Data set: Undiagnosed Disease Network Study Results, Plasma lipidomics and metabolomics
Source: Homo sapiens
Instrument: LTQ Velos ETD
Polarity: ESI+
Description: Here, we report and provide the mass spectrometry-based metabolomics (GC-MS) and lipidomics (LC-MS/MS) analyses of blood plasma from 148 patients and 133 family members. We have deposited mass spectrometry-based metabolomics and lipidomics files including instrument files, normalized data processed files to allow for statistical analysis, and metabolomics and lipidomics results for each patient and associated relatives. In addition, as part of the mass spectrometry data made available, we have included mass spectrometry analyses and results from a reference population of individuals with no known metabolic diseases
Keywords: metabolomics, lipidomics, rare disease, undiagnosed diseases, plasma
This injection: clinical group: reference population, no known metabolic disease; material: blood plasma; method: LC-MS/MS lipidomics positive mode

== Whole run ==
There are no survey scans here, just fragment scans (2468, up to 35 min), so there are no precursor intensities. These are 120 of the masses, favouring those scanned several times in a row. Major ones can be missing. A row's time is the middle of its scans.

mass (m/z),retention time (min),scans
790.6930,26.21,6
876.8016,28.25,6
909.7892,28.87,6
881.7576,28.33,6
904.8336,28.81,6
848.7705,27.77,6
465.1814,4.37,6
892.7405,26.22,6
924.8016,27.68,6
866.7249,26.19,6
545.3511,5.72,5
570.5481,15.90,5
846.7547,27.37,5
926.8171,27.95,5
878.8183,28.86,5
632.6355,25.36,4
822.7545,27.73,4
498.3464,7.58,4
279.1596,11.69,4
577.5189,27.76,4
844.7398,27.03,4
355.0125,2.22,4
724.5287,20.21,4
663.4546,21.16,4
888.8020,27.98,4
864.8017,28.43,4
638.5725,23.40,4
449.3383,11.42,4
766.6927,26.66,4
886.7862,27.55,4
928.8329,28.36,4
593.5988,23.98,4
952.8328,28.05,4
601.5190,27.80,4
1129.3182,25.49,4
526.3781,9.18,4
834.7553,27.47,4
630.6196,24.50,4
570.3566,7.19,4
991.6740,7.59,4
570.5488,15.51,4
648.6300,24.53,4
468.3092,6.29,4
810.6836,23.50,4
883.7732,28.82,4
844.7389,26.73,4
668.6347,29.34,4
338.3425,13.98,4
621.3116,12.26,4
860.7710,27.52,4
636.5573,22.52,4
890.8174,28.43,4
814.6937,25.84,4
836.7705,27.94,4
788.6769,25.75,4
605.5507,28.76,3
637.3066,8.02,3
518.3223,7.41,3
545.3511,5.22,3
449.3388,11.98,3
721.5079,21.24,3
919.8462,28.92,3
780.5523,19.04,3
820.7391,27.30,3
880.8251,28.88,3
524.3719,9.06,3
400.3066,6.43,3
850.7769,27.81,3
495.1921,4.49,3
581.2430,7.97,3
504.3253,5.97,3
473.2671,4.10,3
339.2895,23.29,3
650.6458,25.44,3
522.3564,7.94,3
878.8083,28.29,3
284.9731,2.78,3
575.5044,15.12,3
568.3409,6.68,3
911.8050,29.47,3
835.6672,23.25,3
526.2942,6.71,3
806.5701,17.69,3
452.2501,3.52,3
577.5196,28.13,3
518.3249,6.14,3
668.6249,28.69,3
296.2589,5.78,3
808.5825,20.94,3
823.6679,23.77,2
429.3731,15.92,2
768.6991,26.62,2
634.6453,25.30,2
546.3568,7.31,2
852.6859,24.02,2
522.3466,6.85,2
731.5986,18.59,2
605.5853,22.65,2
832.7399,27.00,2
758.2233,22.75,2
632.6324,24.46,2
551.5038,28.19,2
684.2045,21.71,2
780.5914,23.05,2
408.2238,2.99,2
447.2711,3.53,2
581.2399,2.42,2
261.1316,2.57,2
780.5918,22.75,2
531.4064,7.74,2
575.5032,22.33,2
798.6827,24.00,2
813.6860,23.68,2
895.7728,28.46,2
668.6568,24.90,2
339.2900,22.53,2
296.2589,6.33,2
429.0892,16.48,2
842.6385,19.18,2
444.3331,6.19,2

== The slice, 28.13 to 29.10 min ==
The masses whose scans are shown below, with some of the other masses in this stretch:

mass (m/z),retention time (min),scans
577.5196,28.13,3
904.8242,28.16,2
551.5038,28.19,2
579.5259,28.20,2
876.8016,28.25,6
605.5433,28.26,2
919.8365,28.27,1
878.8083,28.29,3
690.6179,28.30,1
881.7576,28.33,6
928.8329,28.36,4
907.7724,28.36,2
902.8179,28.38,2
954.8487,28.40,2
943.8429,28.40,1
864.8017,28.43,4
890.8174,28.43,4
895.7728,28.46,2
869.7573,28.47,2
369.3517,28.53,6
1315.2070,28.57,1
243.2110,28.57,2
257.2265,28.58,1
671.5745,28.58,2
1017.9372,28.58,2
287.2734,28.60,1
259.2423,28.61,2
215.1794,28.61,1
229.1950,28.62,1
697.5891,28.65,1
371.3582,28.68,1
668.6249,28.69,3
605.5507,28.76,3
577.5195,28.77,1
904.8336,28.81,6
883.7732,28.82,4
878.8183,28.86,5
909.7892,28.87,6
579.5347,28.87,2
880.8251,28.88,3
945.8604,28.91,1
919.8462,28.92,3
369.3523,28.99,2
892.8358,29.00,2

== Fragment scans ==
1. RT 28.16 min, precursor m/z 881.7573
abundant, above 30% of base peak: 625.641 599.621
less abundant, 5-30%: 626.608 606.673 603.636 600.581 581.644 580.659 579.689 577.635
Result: Ion formula probably C55H102NaO6+. Another ion of the same compound would help confirm this.

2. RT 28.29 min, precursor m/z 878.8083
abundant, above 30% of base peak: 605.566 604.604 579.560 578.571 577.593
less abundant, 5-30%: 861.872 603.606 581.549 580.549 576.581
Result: Composition C55H106NO6+; not identified further. What was isolated is the M+2 isotope of that ion.

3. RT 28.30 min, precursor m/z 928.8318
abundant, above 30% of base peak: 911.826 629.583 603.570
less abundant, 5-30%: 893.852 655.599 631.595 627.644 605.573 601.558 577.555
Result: Composition C59H110NO6+; not identified further. This scan alone may not settle the call.

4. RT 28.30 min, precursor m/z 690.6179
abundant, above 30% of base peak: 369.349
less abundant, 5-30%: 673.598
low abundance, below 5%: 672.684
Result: Ion formula probably C47H80NO2+. This scan alone may not settle the call.

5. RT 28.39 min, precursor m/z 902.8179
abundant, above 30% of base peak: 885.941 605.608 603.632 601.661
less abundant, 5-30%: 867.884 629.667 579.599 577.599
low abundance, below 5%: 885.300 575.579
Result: Ion formula probably C57H108NO6+.

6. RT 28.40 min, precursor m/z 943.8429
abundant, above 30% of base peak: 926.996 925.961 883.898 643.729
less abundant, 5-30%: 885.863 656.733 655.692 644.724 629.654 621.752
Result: Ion formula probably C59H111N2O6+. Another ion of the same compound would help confirm this.

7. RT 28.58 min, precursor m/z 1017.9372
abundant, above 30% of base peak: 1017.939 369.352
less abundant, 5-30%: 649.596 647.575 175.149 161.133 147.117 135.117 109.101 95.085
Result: Low-mass fragments fit 161.133 C12H17+, 147.117 C11H15+, 135.117 C10H15+, 109.101 C8H13+, 95.085 C7H11+. Formula: undetermined. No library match.

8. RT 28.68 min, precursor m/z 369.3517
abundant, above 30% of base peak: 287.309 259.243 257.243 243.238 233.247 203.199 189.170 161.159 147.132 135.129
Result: Ion formula probably C27H45+. This scan alone may not settle the call. Some main peaks are unassigned, so the spectrum may be mixed.

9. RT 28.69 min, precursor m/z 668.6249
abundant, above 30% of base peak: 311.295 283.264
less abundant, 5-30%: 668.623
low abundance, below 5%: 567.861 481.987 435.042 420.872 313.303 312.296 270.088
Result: Ion formula probably C45H80NO2+. What was isolated is the M+2 isotope of that ion.

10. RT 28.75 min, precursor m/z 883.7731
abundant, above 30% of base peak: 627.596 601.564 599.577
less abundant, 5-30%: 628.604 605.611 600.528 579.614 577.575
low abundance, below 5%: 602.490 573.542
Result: Ion C55H104NaO6+, likely [M+Na]+ of C55H104O6; structure open. Class: Glycerolipids. This scan alone may not settle the call.
Fragment ions: 627.596 = C39H79O5+

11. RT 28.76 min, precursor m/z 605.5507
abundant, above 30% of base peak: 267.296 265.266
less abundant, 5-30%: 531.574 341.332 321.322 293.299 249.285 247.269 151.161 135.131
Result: Composition C39H73O4+; not identified further. This scan alone may not settle the call.

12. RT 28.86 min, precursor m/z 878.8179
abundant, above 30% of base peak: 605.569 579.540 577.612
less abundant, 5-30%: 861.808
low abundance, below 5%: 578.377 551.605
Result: Elutes with scan 10, and together they fit one molecule, C55H104O6, as [M+Na]+ there and [M+NH4]+ here. So this ion is probably C55H108NO6+.

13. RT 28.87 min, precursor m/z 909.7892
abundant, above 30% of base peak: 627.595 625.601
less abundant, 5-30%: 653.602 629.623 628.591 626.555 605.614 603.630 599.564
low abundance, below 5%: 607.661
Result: Ion C57H106NaO6+, likely [M+Na]+ of C57H106O6; structure open. Class: Glycerolipids. This scan alone may not settle the call.
Fragment ions: 599.564 = C37H75O5+; 627.595 = C39H79O5+

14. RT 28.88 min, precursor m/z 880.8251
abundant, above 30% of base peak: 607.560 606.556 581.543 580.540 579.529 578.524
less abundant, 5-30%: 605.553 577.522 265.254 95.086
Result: Composition C55H108NO6+; not identified further. What was isolated is the M+2 isotope of that ion.

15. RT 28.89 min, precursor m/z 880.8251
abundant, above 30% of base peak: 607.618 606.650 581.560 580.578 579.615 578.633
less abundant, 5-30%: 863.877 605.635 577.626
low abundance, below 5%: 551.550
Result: Composition C55H108NO6+; not identified further. What was isolated is the M+2 isotope of that ion.

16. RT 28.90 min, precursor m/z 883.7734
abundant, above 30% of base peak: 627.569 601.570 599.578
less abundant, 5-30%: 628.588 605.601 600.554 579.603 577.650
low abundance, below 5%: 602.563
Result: Ion C55H104NaO6+, likely [M+Na]+ of C55H104O6; structure open. Class: Glycerolipids. This scan alone may not settle the call.
Fragment ions: 599.578 = C41H75O2+; 627.569 = C40H76NaO3+

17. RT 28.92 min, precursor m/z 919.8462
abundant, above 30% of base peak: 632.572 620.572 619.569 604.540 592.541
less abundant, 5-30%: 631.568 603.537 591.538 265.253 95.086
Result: Ion formula probably C57H111N2O6+. Another ion of the same compound would help confirm this.
Fragment ions: 95.086 = C7H11+; 265.253 = C18H33O+; 591.538 = C38H71O4+; 603.537 = C39H71O4+; 619.569 = C40H75O4+; 631.568 = C41H75O4+

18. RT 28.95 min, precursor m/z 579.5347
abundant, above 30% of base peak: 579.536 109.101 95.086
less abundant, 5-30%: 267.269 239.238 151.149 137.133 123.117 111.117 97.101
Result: Ion formula probably C37H71O4+.
Fragment ions: 95.086 = C7H11+; 97.101 = C7H13+; 109.101 = C8H13+; 111.117 = C8H15+; 123.117 = C9H15+; 137.133 = C10H17+; 151.149 = C11H19+; 239.238 = C16H31O+; 267.269 = C18H35O+; 579.536 = precursor

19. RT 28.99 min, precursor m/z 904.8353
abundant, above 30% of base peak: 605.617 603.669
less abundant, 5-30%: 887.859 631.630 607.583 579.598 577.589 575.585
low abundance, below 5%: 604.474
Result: Comes out with scan 13, and together they fit one molecule, C57H106O6, as [M+Na]+ there and [M+NH4]+ here. The ion is then C57H110NO6+.

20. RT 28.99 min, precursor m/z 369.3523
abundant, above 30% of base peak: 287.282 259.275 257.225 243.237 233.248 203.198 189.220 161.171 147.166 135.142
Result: Ion formula probably C27H45+. This scan alone may not settle the call. Some main peaks are unassigned, so the spectrum may be mixed.

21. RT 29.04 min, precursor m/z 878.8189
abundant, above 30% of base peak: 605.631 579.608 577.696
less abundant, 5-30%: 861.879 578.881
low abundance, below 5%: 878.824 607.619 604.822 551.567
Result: This mass peaks at the same time as that of scan 10, and the two masses fit one molecule, C55H104O6, as [M+Na]+ there and [M+NH4]+ here. That would make the ion C55H108NO6+.
Fragment ions: 579.608 = C39H79O2+; 878.824 = precursor

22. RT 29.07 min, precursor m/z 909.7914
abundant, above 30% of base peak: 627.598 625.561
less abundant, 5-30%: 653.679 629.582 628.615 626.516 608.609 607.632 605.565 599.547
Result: Composition C57H106NaO6+; not identified further. This scan alone may not settle the call.

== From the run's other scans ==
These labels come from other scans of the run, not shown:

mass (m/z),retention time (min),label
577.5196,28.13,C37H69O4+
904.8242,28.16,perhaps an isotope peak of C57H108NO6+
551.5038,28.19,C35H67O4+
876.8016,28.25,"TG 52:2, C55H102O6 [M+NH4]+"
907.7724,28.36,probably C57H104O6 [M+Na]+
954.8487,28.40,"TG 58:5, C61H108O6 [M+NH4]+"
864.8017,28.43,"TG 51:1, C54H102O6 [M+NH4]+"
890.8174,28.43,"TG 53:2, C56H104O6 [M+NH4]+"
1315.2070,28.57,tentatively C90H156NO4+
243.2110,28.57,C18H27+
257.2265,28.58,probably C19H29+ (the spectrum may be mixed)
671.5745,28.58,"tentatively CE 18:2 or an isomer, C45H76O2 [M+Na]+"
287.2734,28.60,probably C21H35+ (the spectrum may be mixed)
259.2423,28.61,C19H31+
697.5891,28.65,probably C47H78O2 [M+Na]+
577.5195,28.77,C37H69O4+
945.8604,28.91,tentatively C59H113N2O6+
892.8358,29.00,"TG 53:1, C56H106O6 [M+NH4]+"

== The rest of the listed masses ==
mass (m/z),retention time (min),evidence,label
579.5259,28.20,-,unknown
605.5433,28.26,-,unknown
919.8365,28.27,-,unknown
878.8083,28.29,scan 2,perhaps an isotope peak of C55H106NO6+
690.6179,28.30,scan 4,tentatively C47H80NO2+
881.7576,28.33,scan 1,tentatively C55H102NaO6+
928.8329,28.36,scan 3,probably C59H110NO6+
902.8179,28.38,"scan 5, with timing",probably [M+NH4]+ of the molecule that gives 907.7724 (C57H104O6)
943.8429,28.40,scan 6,tentatively C59H111N2O6+
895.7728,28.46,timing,probably [M+Na]+ of the molecule that gives 890.8174 (TG 53:2)
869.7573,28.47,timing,probably [M+Na]+ of the molecule that gives 864.8017 (TG 51:1)
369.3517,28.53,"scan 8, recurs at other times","tentatively C27H45+ (the spectrum may be mixed) (perhaps background, or a peak's tail)"
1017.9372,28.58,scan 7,unknown
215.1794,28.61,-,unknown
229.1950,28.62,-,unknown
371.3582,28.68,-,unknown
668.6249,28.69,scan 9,perhaps an isotope peak of C45H80NO2+
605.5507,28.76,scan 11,probably C39H73O4+
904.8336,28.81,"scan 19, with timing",probably [M+NH4]+ of the molecule that gives 909.7892 (C57H106O6)
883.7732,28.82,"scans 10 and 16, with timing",probably [M+Na]+ of the molecule that gives 878.8183 (C55H104O6)
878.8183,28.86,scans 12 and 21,probably C55H104O6 [M+NH4]+
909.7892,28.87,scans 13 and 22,probably C57H106O6 [M+Na]+
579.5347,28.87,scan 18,tentatively C37H71O4+
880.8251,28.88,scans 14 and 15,perhaps an isotope peak of C55H108NO6+
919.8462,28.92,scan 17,tentatively C57H111N2O6+
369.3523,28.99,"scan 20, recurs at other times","tentatively C27H45+ (the spectrum may be mixed) (perhaps background, or a peak's tail)"

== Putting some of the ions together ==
- At 28.36 min, 2 masses probably come from one molecule, C57H104O6: 907.7724 [M+Na]+ and 902.8179 [M+NH4]+.
- At 28.43 min, 2 masses probably come from one molecule, TG 51:1 (C54H102O6): 864.8017 [M+NH4]+ and 869.7573 [M+Na]+.
- At 28.43 min, 2 masses probably come from one molecule, TG 53:2 (C56H104O6): 890.8174 [M+NH4]+ and 895.7728 [M+Na]+.
- At 28.86 min, 2 masses probably come from one molecule, C55H104O6: 878.8183 [M+NH4]+ and 883.7732 [M+Na]+.
- At 28.87 min, 2 masses probably come from one molecule, C57H106O6: 909.7892 [M+Na]+ and 904.8336 [M+NH4]+.